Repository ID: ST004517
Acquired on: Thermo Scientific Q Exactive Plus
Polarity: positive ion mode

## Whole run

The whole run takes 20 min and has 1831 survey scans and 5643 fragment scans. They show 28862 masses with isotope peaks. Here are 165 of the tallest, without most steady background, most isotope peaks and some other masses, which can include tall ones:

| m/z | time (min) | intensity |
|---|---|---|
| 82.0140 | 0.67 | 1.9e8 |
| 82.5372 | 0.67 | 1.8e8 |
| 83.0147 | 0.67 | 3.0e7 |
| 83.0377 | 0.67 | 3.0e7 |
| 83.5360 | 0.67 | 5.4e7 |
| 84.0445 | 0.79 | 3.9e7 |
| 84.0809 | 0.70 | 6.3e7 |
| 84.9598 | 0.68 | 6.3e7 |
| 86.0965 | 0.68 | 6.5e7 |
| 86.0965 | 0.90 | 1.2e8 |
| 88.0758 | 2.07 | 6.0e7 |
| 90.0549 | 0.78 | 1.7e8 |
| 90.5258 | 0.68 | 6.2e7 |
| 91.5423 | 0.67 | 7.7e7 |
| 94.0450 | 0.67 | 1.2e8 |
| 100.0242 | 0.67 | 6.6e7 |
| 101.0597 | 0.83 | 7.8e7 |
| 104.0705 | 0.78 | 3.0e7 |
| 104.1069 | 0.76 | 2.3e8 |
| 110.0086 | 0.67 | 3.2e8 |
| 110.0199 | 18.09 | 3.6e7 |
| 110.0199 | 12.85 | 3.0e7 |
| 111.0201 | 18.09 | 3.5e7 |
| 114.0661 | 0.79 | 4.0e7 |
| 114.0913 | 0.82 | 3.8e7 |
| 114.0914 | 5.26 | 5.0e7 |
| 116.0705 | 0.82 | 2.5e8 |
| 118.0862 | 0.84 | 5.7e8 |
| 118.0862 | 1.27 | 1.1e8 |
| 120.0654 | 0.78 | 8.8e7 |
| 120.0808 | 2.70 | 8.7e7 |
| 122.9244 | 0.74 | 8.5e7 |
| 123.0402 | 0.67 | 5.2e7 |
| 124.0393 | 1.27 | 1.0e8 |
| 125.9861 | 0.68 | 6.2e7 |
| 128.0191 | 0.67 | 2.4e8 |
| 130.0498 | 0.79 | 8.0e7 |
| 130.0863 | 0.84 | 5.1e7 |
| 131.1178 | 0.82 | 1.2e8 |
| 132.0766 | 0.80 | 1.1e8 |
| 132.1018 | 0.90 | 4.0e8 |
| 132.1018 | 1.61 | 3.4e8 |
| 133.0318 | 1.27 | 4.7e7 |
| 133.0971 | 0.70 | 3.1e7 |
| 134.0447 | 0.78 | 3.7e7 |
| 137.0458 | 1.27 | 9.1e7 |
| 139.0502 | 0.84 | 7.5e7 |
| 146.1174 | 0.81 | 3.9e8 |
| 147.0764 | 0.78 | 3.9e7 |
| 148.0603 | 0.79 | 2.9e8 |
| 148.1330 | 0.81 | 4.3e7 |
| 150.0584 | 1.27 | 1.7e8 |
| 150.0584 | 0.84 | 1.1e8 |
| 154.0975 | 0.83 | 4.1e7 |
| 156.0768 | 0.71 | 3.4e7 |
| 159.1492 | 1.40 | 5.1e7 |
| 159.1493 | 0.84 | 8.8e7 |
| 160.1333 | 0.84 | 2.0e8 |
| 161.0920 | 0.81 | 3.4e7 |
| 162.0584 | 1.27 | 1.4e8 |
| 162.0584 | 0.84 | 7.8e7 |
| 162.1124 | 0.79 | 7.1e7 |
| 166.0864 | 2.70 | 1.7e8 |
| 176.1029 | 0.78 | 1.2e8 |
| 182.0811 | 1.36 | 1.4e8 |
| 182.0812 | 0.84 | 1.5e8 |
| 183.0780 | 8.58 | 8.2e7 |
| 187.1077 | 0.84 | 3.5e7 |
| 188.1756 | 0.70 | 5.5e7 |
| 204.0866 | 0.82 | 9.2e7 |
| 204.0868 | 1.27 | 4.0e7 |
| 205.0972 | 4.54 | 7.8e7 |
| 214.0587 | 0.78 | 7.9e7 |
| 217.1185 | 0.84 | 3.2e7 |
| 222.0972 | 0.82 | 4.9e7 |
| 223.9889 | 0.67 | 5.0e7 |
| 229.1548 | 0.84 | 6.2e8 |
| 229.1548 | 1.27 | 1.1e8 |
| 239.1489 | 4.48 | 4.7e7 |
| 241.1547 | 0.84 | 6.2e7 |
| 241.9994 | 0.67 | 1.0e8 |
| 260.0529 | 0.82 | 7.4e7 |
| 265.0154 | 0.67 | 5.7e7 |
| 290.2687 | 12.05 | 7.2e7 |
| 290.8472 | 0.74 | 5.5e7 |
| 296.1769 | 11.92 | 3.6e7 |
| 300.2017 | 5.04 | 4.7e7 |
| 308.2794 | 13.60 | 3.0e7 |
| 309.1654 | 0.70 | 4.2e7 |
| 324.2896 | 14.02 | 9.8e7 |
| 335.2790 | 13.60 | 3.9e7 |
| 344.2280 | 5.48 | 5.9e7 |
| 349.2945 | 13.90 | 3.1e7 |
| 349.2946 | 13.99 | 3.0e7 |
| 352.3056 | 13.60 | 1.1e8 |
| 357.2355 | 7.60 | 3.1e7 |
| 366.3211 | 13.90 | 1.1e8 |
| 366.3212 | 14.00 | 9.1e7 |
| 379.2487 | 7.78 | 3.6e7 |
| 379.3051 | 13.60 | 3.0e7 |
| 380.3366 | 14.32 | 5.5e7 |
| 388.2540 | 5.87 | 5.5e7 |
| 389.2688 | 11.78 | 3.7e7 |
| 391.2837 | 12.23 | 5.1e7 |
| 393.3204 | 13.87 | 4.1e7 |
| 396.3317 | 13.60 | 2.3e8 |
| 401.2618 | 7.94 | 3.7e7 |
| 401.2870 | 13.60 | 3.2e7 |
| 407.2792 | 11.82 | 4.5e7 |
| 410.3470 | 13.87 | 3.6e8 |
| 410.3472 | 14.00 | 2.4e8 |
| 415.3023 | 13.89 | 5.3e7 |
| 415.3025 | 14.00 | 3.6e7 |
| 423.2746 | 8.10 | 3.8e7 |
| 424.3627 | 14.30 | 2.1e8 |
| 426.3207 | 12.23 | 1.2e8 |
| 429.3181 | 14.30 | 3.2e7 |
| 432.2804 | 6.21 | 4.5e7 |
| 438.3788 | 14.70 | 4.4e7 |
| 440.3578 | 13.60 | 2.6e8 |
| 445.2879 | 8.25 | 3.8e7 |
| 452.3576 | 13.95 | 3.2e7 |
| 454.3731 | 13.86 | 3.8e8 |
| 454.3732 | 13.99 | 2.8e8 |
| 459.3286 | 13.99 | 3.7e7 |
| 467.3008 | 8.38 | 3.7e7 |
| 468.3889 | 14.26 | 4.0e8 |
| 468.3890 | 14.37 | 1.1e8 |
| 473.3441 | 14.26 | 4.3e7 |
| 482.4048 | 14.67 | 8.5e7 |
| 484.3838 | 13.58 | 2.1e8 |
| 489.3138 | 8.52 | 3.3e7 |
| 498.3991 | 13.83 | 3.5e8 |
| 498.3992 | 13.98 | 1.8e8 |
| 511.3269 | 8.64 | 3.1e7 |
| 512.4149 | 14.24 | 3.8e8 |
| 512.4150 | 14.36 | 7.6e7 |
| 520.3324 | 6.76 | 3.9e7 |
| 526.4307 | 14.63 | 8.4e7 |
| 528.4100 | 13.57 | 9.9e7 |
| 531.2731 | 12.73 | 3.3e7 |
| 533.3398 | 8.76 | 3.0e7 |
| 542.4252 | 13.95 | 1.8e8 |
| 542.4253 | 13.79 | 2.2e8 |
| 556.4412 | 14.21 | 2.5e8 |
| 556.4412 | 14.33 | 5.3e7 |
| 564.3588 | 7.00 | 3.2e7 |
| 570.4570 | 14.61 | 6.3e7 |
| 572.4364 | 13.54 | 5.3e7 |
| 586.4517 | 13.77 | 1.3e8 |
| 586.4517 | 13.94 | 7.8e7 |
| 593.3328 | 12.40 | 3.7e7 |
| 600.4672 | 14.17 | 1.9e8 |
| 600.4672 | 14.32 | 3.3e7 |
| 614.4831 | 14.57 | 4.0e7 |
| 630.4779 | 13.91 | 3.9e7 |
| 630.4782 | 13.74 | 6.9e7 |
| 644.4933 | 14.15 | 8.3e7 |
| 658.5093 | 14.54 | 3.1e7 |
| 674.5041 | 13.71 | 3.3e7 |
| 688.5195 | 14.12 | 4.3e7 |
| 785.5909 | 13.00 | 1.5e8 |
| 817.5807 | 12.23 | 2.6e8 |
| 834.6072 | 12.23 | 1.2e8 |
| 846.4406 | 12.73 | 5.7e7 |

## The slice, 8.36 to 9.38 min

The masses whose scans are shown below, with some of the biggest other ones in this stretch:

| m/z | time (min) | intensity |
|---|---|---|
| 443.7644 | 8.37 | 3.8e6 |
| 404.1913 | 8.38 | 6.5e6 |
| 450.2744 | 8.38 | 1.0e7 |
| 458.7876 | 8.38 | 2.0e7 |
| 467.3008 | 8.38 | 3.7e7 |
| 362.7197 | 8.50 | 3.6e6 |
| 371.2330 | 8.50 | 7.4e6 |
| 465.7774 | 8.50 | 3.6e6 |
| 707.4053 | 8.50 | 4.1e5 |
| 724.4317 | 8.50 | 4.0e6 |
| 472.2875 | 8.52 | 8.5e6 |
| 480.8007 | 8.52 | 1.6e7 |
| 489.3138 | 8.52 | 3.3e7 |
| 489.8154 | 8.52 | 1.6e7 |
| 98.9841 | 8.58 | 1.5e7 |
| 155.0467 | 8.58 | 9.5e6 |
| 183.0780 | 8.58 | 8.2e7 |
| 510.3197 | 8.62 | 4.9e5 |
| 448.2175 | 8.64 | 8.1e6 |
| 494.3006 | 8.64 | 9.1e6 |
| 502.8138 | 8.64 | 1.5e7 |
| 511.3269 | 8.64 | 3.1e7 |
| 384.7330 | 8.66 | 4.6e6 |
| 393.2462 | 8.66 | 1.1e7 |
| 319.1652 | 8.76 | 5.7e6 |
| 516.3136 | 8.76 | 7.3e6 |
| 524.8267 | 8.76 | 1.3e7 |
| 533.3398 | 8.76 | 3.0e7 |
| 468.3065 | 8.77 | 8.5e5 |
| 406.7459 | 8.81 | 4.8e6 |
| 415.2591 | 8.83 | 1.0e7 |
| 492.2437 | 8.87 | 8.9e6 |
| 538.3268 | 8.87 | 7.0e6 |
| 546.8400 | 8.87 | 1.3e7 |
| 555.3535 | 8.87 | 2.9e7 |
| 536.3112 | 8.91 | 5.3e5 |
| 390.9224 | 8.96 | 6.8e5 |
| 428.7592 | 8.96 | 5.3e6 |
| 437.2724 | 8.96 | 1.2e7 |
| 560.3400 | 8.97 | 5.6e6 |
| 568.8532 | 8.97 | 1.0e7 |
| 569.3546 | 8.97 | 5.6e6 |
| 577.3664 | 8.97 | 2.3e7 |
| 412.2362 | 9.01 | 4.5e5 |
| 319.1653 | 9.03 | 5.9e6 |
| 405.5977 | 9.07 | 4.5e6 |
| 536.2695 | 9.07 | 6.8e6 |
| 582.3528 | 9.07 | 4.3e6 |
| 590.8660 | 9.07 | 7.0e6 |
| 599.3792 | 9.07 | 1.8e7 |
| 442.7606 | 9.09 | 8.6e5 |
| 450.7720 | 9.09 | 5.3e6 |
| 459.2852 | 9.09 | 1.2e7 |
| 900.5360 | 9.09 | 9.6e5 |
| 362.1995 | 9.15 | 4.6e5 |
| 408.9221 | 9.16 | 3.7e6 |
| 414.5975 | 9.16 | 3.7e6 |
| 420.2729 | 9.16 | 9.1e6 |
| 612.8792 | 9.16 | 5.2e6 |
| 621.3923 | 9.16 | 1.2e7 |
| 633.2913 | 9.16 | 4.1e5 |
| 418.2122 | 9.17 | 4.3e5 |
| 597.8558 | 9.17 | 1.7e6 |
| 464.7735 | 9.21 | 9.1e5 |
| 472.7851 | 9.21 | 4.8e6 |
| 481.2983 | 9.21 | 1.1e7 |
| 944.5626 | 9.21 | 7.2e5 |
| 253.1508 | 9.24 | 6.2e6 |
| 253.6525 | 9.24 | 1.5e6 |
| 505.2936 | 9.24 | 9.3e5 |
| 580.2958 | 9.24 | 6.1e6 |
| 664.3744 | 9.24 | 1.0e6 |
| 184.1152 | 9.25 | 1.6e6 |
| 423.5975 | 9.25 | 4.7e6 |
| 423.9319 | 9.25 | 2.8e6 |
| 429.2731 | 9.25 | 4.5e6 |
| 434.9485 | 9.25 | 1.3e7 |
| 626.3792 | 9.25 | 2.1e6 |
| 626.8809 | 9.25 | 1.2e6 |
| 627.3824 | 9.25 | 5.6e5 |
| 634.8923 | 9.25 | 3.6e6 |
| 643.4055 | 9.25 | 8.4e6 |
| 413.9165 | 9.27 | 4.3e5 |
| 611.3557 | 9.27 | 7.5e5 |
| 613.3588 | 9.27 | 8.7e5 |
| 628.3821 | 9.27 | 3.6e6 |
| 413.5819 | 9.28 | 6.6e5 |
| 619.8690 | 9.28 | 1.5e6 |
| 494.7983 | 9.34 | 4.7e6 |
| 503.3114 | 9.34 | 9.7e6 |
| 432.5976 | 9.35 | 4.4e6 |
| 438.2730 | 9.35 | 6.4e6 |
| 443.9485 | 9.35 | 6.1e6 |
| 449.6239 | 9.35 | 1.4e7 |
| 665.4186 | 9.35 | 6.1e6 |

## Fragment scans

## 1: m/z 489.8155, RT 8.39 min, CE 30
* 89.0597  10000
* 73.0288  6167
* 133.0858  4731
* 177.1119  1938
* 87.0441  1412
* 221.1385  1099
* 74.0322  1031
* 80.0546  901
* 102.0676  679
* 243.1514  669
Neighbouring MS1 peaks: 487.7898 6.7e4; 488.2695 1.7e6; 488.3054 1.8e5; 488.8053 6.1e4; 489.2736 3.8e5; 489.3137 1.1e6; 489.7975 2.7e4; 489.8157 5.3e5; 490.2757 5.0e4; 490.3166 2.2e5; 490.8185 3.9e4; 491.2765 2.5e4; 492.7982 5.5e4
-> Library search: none. No confident formula. Small ions: 89.0597 C4H9O2+, 87.0441 C4H7O2+, 73.0288 C3H5O2+. Commonly read as 89.0597 (polyethylene glycol unit), though other structures fit. The spectrum may be mixed.

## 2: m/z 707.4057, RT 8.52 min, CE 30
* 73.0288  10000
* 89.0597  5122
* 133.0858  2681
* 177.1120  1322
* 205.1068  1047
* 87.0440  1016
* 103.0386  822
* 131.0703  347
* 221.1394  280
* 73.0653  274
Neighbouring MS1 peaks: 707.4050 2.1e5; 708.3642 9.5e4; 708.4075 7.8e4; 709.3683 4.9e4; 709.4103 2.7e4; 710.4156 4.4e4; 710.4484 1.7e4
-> Tentative composition C31H63O17+. Estimated probability 0.69.
Chance of each structure for C31H62O17 [M+H]+:
- O=COCCOCCOCCOCCOCCOCCOCCOCCOCCOCCOCCOCCOCCOCCOCCO (in silico), p=0.11
- O=C(O)CCOCCOCCOCCOCCOCCOCCOCCOCCOCCOCCOCCOCCOCCOCCO, p=0.09
- COC(=O)COCCOCCOCCOCCOCCOCCOCCOCCOCCOCCOCCOCCOCCOCCO, p=0.04
- none of these, p=0.76
Peak assignments:
- m/z 73.0288 C3H5O2+
- m/z 87.0440 C4H7O2+
- m/z 89.0597 C4H9O2+
- m/z 103.0386 C4H7O3+
- m/z 177.1120 C8H17O4+
- m/z 205.1068 C9H17O5+

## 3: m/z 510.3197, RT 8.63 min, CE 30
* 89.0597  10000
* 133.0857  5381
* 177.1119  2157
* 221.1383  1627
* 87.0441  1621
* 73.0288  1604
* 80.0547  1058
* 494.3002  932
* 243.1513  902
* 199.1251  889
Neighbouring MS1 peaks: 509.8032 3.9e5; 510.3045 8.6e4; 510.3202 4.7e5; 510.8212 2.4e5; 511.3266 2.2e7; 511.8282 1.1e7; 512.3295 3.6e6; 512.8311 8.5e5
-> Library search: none. No confident formula. Small ions: 89.0597 C4H9O2+, 87.0441 C4H7O2+, 73.0288 C3H5O2+. Commonly read as 89.0597 (polyethylene glycol unit), though other structures fit. The spectrum may be mixed.

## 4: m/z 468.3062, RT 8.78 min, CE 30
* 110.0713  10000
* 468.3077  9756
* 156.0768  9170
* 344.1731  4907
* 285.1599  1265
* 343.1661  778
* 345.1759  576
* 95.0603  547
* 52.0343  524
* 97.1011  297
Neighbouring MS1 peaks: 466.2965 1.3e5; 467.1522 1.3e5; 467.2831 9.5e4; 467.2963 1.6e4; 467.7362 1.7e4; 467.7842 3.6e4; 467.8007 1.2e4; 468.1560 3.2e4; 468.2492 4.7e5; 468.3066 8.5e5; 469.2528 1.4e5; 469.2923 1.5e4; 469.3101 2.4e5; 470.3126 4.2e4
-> Likely formula C24H41N3O6 ([M+H]+, ion C24H42N3O6+). A better scan would help confirm this. Estimated probability 0.89.
Peak assignments:
- m/z 95.0603 C5H7N2+
- m/z 110.0713 C5H8N3+
- m/z 156.0768 C6H10N3O2+
- m/z 468.3077 C24H42N3O6+ precursor

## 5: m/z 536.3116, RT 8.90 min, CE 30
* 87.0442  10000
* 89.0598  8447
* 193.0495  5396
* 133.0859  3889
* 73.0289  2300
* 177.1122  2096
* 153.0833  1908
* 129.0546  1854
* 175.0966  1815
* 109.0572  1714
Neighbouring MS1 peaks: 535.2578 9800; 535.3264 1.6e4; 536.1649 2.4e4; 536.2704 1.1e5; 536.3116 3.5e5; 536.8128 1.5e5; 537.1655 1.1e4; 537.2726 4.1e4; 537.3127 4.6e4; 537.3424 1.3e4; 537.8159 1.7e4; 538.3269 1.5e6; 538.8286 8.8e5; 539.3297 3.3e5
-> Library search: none. No confident formula. Small ions: 129.0546 C6H9O3+, 89.0598 C4H9O2+, 87.0442 C4H7O2+, 73.0289 C3H5O2+. Commonly read as 89.0598 (polyethylene glycol unit), though other structures fit.

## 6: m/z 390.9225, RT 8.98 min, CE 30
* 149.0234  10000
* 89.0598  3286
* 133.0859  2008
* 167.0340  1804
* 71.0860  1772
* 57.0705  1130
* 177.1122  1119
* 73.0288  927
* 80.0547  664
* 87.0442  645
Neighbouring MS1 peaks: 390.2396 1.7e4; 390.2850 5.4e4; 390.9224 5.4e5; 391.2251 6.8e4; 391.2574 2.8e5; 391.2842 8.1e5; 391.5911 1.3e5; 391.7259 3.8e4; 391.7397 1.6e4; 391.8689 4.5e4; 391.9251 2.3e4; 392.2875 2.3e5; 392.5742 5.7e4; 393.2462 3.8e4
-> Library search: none. No confident formula. Small ions: 89.0598 C4H9O2+, 87.0442 C4H7O2+, 73.0288 C3H5O2+, 71.0860 C5H11+, 57.0705 C4H9+. Commonly read as 89.0598 (polyethylene glycol unit), though other structures fit. The spectrum may be mixed.

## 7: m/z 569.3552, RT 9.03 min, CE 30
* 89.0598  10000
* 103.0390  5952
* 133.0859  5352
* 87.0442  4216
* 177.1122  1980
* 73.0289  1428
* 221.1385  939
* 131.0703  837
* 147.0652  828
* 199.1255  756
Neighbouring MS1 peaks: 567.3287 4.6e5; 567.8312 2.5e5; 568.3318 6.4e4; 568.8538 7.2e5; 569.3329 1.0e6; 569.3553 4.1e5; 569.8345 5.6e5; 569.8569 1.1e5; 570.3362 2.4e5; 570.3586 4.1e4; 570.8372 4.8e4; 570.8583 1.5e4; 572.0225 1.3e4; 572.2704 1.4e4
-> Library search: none. No confident formula. Small ions: 147.0652 C6H11O4+, 131.0703 C6H11O3+, 103.0390 C4H7O3+, 89.0598 C4H9O2+, 87.0442 C4H7O2+, 73.0289 C3H5O2+. Commonly read as 89.0598 (polyethylene glycol unit), though other structures fit. The spectrum may be mixed.

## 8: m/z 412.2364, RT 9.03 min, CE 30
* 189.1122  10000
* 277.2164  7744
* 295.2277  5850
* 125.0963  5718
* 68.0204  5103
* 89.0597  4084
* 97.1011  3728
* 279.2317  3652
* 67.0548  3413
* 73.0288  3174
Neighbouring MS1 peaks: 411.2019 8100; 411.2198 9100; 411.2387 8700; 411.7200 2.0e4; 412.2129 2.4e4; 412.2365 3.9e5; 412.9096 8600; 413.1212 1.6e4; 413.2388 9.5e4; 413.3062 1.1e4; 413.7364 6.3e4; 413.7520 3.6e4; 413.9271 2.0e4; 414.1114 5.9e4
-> Tentative composition C18H38NO7S+. Estimated probability 0.72.
Peak assignments:
- m/z 67.0548 C5H7+
- m/z 73.0288 C3H5O2+
- m/z 89.0597 C4H9O2+
- m/z 97.1011 C7H13+
- m/z 125.0963 C8H13O+
- m/z 189.1122 C9H17O4+

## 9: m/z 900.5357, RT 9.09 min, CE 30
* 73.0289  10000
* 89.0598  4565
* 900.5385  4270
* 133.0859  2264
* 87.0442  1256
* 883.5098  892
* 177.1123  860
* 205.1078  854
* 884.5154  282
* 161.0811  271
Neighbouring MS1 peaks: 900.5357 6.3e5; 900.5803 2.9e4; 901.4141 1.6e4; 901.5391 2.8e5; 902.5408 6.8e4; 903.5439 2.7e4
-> Tentative composition C39H82NO21+. Estimated probability 0.57.
Chance of each structure for C39H78O21 [M+NH4]+:
- O=C(O)CCOCCOCCOCCOCCOCCOCCOCCOCCOCCOCCOCCOCCOCCOCCOCCOCCOCCOCCO, p=0.11
- O=COCCOCCOCCOCCOCCOCCOCCOCCOCCOCCOCCOCCOCCOCCOCCOCCOCCOCCOCCO (in silico), p=0.09
- COC(=O)COCCOCCOCCOCCOCCOCCOCCOCCOCCOCCOCCOCCOCCOCCOCCOCCOCCOCCO, p=0.06
- none of these, p=0.74
Peak assignments:
- m/z 73.0289 C3H5O2+
- m/z 87.0442 C4H7O2+
- m/z 89.0598 C4H9O2+
- m/z 177.1123 C8H17O4+
- m/z 205.1078 C9H17O5+
- m/z 883.5098 C39H79O21+
- m/z 900.5385 C39H82NO21+ precursor

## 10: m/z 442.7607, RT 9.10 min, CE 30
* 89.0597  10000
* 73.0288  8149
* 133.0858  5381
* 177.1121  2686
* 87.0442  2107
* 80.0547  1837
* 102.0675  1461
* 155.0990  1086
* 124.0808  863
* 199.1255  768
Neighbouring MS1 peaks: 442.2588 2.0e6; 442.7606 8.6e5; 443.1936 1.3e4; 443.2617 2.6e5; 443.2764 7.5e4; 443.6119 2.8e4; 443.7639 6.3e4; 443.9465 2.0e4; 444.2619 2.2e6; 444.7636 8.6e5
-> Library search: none. No confident formula. Small ions: 89.0597 C4H9O2+, 87.0442 C4H7O2+, 73.0288 C3H5O2+. Commonly read as 89.0597 (polyethylene glycol unit), though other structures fit. The spectrum may be mixed.

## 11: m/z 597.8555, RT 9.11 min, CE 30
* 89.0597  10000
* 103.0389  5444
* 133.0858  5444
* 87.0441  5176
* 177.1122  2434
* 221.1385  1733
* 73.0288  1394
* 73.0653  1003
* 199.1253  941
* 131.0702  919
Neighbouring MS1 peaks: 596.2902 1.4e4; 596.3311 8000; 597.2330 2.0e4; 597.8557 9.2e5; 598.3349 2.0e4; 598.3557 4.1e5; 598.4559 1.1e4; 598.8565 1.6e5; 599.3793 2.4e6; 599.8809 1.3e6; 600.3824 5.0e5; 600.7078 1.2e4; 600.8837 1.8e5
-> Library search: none. No confident formula. Small ions: 131.0702 C6H11O3+, 103.0389 C4H7O3+, 89.0597 C4H9O2+, 87.0441 C4H7O2+, 73.0653 C4H9O+, 73.0288 C3H5O2+. Commonly read as 89.0597 (polyethylene glycol unit), though other structures fit.

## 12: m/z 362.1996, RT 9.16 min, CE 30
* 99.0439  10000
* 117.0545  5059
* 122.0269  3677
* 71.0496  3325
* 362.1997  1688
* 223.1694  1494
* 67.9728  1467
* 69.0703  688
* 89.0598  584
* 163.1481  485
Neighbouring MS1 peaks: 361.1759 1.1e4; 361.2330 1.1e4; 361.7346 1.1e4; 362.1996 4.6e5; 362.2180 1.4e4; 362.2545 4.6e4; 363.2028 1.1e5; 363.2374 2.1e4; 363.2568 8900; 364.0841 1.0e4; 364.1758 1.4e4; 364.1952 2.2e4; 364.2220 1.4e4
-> Likely formula C17H31NO5S ([M+H]+, ion C17H32NO5S+). A better scan would help confirm this. Estimated probability 0.72.
Peak assignments:
- m/z 69.0703 C5H9+
- m/z 71.0496 C4H7O+
- m/z 99.0439 C5H7O2+
- m/z 117.0545 C5H9O3+
- m/z 122.0269 C3H8NO2S+
- m/z 163.1481 C12H19+
- m/z 223.1694 C14H23O2+
- m/z 362.1997 C17H32NO5S+ precursor

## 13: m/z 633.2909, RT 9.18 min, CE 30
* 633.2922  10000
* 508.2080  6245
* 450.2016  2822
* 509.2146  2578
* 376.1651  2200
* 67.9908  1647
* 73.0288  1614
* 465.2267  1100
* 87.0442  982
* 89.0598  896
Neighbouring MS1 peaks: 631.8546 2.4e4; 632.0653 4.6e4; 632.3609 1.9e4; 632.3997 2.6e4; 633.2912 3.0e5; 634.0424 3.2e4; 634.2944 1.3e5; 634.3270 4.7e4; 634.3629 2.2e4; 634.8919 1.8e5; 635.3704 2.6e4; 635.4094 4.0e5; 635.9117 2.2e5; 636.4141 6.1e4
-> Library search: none. No confident formula. Small ions: 89.0598 C4H9O2+, 87.0442 C4H7O2+, 73.0288 C3H5O2+.

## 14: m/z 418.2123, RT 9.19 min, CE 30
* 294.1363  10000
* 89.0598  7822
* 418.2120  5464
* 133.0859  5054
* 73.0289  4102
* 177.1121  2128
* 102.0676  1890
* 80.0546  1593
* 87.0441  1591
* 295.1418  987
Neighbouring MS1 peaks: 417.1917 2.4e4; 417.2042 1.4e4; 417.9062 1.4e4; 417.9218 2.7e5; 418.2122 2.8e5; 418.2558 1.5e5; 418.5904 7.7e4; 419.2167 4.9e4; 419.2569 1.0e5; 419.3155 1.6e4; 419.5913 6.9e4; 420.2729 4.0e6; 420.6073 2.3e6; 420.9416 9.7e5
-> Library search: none. No confident formula. Small ions: 89.0598 C4H9O2+, 87.0441 C4H7O2+, 73.0289 C3H5O2+. Commonly read as 89.0598 (polyethylene glycol unit), though other structures fit. The spectrum may be mixed.

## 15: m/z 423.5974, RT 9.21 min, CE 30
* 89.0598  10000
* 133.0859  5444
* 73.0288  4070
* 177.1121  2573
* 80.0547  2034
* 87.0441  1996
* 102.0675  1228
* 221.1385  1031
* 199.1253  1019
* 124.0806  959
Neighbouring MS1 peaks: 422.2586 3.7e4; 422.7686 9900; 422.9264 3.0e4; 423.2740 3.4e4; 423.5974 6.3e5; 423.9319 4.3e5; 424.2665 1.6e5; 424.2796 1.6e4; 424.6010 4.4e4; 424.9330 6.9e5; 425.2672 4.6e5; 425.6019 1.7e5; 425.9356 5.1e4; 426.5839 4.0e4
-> Reads as multiply charged ion. Another ion of the same compound would help confirm this. Estimated probability 0.90. The spectrum may be mixed.

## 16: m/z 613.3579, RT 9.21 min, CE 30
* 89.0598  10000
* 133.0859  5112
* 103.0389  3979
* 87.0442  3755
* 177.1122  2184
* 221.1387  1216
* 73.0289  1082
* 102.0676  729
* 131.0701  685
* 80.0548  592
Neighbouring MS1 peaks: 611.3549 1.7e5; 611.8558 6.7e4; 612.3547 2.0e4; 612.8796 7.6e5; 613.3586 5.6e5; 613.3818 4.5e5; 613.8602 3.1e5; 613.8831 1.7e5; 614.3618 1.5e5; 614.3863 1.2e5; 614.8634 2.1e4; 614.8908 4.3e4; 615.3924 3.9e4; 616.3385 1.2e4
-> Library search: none. Ranked ion formulas (unconfirmed): C32H53O11+, score 0.76. If right, neutral C32H52O11, [M+H]+. If C32H53O11+: assigned product ions: 221.1387 C10H21O5+, 177.1122 C8H17O4+, 131.0701 C6H11O3+, 103.0389 C4H7O3+, 89.0598 C4H9O2+, 87.0442 C4H7O2+, 73.0289 C3H5O2+. The spectrum may be mixed.

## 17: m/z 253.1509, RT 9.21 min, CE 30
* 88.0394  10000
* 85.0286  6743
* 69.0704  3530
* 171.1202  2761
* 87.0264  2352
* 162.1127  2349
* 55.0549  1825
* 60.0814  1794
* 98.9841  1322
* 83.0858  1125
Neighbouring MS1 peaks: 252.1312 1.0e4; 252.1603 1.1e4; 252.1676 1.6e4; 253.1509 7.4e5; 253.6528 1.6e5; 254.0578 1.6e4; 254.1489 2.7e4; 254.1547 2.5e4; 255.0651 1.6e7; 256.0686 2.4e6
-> Reads as multiply charged ion. Another ion of the same compound would help confirm this. Estimated probability 0.90.

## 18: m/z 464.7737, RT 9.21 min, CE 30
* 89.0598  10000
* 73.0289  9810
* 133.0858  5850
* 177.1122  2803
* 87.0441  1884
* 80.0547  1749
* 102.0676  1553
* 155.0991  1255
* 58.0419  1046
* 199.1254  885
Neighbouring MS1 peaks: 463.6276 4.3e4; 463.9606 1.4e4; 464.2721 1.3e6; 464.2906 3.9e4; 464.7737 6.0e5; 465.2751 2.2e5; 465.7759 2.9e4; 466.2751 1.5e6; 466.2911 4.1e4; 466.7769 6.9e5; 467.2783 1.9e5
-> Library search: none. No confident formula. Small ions: 89.0598 C4H9O2+, 87.0441 C4H7O2+, 73.0289 C3H5O2+. Commonly read as 89.0598 (polyethylene glycol unit), though other structures fit. The spectrum may be mixed.

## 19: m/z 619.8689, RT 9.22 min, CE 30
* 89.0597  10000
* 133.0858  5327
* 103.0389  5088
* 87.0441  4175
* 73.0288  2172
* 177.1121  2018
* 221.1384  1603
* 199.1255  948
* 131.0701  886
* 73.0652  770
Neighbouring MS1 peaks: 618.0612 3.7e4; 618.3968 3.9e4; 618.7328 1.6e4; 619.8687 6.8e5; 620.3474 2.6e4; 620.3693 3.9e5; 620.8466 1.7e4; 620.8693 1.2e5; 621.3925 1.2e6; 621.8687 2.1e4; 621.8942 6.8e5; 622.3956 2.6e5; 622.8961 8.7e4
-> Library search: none. No confident formula. Small ions: 131.0701 C6H11O3+, 103.0389 C4H7O3+, 89.0597 C4H9O2+, 87.0441 C4H7O2+, 73.0652 C4H9O+, 73.0288 C3H5O2+. Commonly read as 89.0597 (polyethylene glycol unit), though other structures fit.

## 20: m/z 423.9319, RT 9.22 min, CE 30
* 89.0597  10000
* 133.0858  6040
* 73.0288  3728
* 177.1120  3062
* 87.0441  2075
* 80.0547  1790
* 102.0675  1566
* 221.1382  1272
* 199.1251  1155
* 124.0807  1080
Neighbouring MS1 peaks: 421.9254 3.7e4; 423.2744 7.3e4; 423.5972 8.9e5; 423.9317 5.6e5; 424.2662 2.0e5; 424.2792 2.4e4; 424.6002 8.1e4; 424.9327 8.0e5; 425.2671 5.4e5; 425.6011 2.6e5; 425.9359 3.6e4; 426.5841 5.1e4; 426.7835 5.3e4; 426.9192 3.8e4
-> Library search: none. No confident formula. Small ions: 89.0597 C4H9O2+, 87.0441 C4H7O2+, 73.0288 C3H5O2+. Commonly read as 89.0597 (polyethylene glycol unit), though other structures fit. The spectrum may be mixed.

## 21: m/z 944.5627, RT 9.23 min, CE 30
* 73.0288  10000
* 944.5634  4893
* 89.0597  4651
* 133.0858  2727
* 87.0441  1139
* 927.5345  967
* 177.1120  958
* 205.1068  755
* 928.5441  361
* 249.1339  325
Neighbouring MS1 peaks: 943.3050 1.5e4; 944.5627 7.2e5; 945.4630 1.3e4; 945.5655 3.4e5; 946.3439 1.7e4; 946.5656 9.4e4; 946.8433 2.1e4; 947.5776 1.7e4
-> Tentative composition C41H86NO22+. Estimated probability 0.61.
Chance of each structure for C41H82O22 [M+NH4]+:
- O=C(O)CCOCCOCCOCCOCCOCCOCCOCCOCCOCCOCCOCCOCCOCCOCCOCCOCCOCCOCCOCCO, p=0.15
- O=COCCOCCOCCOCCOCCOCCOCCOCCOCCOCCOCCOCCOCCOCCOCCOCCOCCOCCOCCOCCO (in silico), p=0.09
- COC(=O)COCCOCCOCCOCCOCCOCCOCCOCCOCCOCCOCCOCCOCCOCCOCCOCCOCCOCCOCCO, p=0.08
- none of these, p=0.68
Peak assignments:
- m/z 73.0288 C3H5O2+
- m/z 87.0441 C4H7O2+
- m/z 89.0597 C4H9O2+
- m/z 177.1120 C8H17O4+
- m/z 205.1068 C9H17O5+
- m/z 927.5345 C41H83O22+
- m/z 944.5634 C41H86NO22+ precursor

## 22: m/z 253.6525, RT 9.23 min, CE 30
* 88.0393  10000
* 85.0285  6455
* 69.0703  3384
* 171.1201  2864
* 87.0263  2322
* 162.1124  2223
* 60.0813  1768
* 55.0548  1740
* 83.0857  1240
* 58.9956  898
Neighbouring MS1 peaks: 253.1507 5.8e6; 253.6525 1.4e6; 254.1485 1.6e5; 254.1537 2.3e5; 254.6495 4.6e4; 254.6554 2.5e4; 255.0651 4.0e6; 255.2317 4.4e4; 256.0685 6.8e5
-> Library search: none. No confident formula. The spectrum may be mixed.

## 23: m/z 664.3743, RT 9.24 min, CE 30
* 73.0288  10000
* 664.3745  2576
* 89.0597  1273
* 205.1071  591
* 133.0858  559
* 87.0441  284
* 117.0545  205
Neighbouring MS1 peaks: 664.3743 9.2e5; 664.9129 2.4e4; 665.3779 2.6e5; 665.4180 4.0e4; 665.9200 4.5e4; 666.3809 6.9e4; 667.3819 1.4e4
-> Likely formula C28H54O16 ([M+NH4]+, ion C28H58NO16+). Estimated probability 0.83. Likely class: Carboxylic acids and derivatives.
Chance of each structure for C28H54O16 [M+NH4]+:
- O=C(O)CCOCCOCCOCCOCCOCCOCCOCCOCCOCCOCCOCCOCCC(=O)O, p=0.28
- O=COCCOCCOCCOCCOCCOCCOCCOCCOCCOCCOCCOCCOCCOC=O (in silico), p=0.06
- none of these, p=0.66
Peak assignments:
- m/z 73.0288 C3H5O2+
- m/z 89.0597 C4H9O2+
- m/z 205.1071 C9H17O5+
- m/z 664.3745 C28H58NO16+ precursor

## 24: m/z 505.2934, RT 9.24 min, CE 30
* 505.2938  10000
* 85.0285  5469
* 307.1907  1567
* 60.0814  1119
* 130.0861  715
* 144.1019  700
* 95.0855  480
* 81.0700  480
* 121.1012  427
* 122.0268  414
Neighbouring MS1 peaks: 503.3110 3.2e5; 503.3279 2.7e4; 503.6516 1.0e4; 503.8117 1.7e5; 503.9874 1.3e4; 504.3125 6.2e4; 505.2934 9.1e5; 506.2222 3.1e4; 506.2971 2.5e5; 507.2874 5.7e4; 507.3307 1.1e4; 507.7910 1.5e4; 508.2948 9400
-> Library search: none. Ranked ion formulas (unconfirmed): C24H45N2O7S+, score 0.15. Small ions: 144.1019 C7H14NO2+, 130.0861 C6H12NO2+, 121.1012 C9H13+, 95.0855 C7H11+, 85.0285 C4H5O2+, 81.0700 C6H9+, 60.0814 C3H10N+. Commonly read as 85.0285 (the acylcarnitine marker), though other structures fit.

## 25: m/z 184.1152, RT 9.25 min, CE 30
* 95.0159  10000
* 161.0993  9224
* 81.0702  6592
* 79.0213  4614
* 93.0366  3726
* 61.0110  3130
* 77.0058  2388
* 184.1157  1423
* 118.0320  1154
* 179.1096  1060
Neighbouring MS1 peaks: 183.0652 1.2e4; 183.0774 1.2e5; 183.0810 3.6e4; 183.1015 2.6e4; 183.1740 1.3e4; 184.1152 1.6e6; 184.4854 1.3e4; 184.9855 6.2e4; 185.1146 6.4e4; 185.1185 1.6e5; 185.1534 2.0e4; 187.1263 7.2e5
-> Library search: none. No confident formula. Small ions: 81.0702 C6H9+.

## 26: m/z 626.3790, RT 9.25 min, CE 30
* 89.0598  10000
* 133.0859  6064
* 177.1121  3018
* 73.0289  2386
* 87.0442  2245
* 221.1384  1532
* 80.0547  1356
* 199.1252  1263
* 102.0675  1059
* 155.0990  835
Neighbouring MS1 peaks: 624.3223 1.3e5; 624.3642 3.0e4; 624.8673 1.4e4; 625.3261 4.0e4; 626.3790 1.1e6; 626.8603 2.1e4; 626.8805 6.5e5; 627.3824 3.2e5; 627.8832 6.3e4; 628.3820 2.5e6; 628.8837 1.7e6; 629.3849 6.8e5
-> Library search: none. No confident formula. Small ions: 89.0598 C4H9O2+, 87.0442 C4H7O2+, 73.0289 C3H5O2+. Commonly read as 89.0598 (polyethylene glycol unit), though other structures fit.

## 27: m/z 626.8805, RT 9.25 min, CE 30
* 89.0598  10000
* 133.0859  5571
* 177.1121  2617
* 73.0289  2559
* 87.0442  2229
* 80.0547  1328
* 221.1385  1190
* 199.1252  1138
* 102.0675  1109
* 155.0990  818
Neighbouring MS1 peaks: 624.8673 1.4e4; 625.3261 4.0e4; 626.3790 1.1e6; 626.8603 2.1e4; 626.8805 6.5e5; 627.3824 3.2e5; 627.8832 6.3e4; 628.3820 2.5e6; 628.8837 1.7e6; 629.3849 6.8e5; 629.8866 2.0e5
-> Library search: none. No confident formula. Small ions: 89.0598 C4H9O2+, 87.0442 C4H7O2+, 73.0289 C3H5O2+. Commonly read as 89.0598 (polyethylene glycol unit), though other structures fit. The spectrum may be mixed.

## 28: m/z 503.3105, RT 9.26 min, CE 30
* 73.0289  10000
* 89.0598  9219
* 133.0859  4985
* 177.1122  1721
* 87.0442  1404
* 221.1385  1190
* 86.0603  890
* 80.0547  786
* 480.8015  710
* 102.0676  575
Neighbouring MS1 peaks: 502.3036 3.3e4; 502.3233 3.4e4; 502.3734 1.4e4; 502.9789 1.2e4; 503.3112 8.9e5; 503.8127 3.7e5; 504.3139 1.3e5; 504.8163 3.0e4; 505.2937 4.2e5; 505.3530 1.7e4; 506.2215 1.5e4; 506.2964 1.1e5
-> Reads as multiply charged ion. Another ion of the same compound would help confirm this. Estimated probability 0.90.

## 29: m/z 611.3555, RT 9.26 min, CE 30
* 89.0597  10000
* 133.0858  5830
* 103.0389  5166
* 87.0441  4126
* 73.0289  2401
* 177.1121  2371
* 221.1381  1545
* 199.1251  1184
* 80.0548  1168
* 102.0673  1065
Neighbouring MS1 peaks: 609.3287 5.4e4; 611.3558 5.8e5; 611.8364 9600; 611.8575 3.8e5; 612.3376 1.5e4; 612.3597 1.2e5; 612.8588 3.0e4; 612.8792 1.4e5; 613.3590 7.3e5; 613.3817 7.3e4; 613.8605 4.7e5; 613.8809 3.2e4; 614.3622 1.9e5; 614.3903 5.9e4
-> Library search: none. Ranked ion formulas (unconfirmed): C29H56O11P+, score 0.55; C34H52NaO8+, score 0.15; C30H56ClO10+, score 0.09. If right, neutral C29H55O11P, [M+H]+. If C29H56O11P+: fragment formulas: 221.1381 C10H21O5+, 177.1121 C8H17O4+, 103.0389 C4H7O3+, 89.0597 C4H9O2+, 87.0441 C4H7O2+, 73.0289 C3H5O2+.

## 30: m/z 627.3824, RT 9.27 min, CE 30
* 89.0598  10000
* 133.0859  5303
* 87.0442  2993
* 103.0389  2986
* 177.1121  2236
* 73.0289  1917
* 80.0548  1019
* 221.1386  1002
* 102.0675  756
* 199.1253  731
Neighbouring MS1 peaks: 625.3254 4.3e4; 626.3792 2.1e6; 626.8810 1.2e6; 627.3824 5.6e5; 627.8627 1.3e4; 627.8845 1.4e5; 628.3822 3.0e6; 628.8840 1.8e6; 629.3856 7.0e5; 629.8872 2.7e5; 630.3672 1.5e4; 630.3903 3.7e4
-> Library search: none. No confident formula. Small ions: 103.0389 C4H7O3+, 89.0598 C4H9O2+, 87.0442 C4H7O2+, 73.0289 C3H5O2+. Commonly read as 89.0598 (polyethylene glycol unit), though other structures fit. The spectrum may be mixed.

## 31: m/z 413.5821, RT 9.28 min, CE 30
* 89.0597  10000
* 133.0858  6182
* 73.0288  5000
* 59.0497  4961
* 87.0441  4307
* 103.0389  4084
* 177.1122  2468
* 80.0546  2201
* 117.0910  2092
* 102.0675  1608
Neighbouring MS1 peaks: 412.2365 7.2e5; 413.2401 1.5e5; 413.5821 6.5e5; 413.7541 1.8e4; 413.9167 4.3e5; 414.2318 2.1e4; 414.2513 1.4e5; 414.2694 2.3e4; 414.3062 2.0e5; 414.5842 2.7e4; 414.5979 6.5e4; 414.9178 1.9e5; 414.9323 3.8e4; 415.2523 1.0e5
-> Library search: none. No confident formula. Small ions: 117.0910 C6H13O2+, 103.0389 C4H7O3+, 89.0597 C4H9O2+, 87.0441 C4H7O2+, 73.0288 C3H5O2+, 59.0497 C3H7O+. Commonly read as 89.0597 (polyethylene glycol unit), though other structures fit. The spectrum may be mixed.

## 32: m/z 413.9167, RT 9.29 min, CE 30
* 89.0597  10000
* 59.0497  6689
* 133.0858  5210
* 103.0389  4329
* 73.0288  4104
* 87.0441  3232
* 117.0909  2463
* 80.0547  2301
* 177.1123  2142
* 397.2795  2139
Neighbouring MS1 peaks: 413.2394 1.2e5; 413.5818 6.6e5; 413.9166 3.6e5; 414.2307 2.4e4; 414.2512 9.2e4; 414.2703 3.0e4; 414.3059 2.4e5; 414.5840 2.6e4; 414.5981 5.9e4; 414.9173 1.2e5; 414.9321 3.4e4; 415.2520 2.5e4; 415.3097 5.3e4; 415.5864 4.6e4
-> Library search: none. No confident formula. Small ions: 117.0909 C6H13O2+, 103.0389 C4H7O3+, 89.0597 C4H9O2+, 87.0441 C4H7O2+, 73.0288 C3H5O2+, 59.0497 C3H7O+. Commonly read as 89.0597 (polyethylene glycol unit), though other structures fit. The spectrum may be mixed.

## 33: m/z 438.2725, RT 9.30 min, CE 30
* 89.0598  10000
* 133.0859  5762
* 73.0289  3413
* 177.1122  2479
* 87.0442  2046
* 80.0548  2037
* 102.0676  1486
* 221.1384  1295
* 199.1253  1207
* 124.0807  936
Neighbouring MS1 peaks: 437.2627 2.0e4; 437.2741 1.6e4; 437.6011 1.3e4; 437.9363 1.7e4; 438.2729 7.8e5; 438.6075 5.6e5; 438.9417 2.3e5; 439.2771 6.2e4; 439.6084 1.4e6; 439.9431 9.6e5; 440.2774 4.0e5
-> Reads as multiply charged ion. Another ion of the same compound would help confirm this. Estimated probability 0.90. The spectrum may be mixed.

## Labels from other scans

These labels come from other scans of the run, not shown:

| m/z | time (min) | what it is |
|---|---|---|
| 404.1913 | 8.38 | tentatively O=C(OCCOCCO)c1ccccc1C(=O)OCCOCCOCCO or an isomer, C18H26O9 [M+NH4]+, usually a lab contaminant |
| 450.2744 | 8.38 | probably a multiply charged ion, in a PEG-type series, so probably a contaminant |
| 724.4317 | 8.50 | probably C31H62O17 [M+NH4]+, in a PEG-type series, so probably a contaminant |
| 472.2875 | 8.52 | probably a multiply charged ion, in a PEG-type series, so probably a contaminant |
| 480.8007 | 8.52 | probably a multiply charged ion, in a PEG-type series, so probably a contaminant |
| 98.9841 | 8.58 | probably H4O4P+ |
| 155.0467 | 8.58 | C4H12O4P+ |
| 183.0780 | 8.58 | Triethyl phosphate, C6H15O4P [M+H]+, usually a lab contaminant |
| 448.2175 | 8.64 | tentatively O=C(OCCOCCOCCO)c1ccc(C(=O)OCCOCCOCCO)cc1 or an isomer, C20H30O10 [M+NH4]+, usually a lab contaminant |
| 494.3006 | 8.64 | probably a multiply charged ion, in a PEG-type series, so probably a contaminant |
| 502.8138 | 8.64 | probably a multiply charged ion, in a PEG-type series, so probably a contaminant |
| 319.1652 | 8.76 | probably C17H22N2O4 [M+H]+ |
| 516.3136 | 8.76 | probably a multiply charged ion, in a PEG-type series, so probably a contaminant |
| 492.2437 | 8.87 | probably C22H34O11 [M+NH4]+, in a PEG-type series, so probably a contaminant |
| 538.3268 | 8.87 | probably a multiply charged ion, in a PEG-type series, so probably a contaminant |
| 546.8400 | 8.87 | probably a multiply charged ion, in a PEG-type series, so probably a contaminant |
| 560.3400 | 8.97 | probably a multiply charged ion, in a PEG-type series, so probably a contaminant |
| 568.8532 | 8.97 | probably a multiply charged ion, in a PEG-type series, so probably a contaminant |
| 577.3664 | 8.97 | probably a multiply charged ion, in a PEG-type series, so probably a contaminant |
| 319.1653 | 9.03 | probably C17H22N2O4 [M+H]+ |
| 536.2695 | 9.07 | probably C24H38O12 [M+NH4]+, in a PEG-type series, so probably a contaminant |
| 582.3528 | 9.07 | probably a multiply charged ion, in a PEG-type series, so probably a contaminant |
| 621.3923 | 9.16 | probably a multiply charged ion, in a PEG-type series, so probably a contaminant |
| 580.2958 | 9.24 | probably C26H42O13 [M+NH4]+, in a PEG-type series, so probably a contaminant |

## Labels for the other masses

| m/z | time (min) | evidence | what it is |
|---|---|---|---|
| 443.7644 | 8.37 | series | likely a PEG-type polymer or detergent, in a series with steps of C2H4O |
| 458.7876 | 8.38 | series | likely a PEG-type polymer or detergent, in a series with steps of C2H4O |
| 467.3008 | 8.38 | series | likely a PEG-type polymer or detergent, in a series with steps of C2H4O |
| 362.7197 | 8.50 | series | likely a PEG-type polymer or detergent, in a series with steps of C2H4O |
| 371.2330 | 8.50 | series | likely a PEG-type polymer or detergent, in a series with steps of C2H4O |
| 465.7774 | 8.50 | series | likely a PEG-type polymer or detergent, in a series with steps of C2H4O |
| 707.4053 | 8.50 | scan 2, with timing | probably [M+H]+ of the molecule that gives 724.4317 (C31H62O17), in a PEG-type series, so probably a contaminant |
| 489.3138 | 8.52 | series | likely a PEG-type polymer or detergent, in a series with steps of C2H4O |
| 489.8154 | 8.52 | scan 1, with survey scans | probably an isotope peak of 489.3138 |
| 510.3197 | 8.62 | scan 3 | unassigned |
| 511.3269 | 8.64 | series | likely a PEG-type polymer or detergent, in a series with steps of C2H4O |
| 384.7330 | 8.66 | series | likely a PEG-type polymer or detergent, in a series with steps of C2H4O |
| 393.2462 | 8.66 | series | likely a PEG-type polymer or detergent, in a series with steps of C2H4O |
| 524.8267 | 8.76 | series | likely a PEG-type polymer or detergent, in a series with steps of C2H4O |
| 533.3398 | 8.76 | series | likely a PEG-type polymer or detergent, in a series with steps of C2H4O |
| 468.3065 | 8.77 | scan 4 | probably C24H41N3O6 [M+H]+ |
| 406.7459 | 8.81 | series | likely a PEG-type polymer or detergent, in a series with steps of C2H4O |
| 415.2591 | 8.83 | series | likely a PEG-type polymer or detergent, in a series with steps of C2H4O |
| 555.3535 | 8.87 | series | likely a PEG-type polymer or detergent, in a series with steps of C2H4O |
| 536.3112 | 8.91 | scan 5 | unassigned |
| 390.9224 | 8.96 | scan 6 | unassigned |
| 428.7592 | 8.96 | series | likely a PEG-type polymer or detergent, in a series with steps of C2H4O |
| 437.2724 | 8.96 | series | likely a PEG-type polymer or detergent, in a series with steps of C2H4O |
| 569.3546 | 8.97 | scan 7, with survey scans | probably an isotope peak of 568.8532 |
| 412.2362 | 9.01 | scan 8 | tentatively C18H38NO7S+ |
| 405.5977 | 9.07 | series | likely a PEG-type polymer or detergent, in a series with steps of C2H4O |
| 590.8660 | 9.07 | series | likely a PEG-type polymer or detergent, in a series with steps of C2H4O |
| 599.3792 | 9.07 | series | likely a PEG-type polymer or detergent, in a series with steps of C2H4O |
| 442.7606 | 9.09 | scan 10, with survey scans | probably an isotope peak of 442.2589 |
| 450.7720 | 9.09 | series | likely a PEG-type polymer or detergent, in a series with steps of C2H4O |
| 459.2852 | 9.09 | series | likely a PEG-type polymer or detergent, in a series with steps of C2H4O |
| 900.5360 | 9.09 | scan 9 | tentatively C39H82NO21+ |
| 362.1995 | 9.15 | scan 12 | probably C17H31NO5S [M+H]+ |
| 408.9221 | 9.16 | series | likely a PEG-type polymer or detergent, in a series with steps of C2H4O |
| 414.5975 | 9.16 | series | likely a PEG-type polymer or detergent, in a series with steps of C2H4O |
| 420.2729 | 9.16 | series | likely a PEG-type polymer or detergent, in a series with steps of C2H4O |
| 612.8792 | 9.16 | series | likely a PEG-type polymer or detergent, in a series with steps of C2H4O |
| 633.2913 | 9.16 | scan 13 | unassigned |
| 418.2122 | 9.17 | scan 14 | unassigned |
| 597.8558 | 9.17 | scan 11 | unassigned |
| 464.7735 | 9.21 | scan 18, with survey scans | probably an isotope peak of 464.2719 |
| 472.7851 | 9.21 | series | likely a PEG-type polymer or detergent, in a series with steps of C2H4O |
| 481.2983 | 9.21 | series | likely a PEG-type polymer or detergent, in a series with steps of C2H4O |
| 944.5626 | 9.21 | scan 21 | tentatively C41H86NO22+ |
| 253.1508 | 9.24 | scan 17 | probably a multiply charged ion |
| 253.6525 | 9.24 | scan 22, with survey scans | probably an isotope peak of 253.1508 |
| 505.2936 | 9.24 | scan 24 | unassigned |
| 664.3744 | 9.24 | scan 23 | probably C28H54O16 [M+NH4]+ |
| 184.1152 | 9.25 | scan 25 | unassigned |
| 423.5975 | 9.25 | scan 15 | probably a multiply charged ion, in a PEG-type series, so probably a contaminant |
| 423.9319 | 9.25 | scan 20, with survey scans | probably an isotope peak of 423.5975 |
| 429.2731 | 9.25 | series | likely a PEG-type polymer or detergent, in a series with steps of C2H4O |
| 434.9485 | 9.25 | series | likely a PEG-type polymer or detergent, in a series with steps of C2H4O |
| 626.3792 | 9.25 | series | likely a PEG-type polymer or detergent, in a series with steps of C2H4O |
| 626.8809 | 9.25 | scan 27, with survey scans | probably an isotope peak of 626.3792 |
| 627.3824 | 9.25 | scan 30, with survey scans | probably an isotope peak of 626.3792 |
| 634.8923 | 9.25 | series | likely a PEG-type polymer or detergent, in a series with steps of C2H4O |
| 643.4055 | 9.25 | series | likely a PEG-type polymer or detergent, in a series with steps of C2H4O |
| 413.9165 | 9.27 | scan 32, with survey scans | probably an isotope peak of 413.5819 |
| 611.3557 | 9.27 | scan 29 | unassigned |
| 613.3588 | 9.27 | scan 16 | unassigned |
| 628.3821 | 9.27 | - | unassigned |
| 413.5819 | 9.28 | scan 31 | unassigned |
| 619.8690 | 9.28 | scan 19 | unassigned |
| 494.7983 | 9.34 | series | likely a PEG-type polymer or detergent, in a series with steps of C2H4O |
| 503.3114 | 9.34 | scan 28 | probably a multiply charged ion, in a PEG-type series, so probably a contaminant |
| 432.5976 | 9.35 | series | likely a PEG-type polymer or detergent, in a series with steps of C2H4O |
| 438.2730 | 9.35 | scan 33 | probably a multiply charged ion, in a PEG-type series, so probably a contaminant |
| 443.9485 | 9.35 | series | likely a PEG-type polymer or detergent, in a series with steps of C2H4O |
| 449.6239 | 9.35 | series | likely a PEG-type polymer or detergent, in a series with steps of C2H4O |
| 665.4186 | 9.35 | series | likely a PEG-type polymer or detergent, in a series with steps of C2H4O |

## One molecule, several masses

- At 8.50 min, 2 masses probably come from one molecule, C31H62O17, in a PEG-type series, so probably a contaminant: 724.4317 [M+NH4]+ and 707.4053 [M+H]+.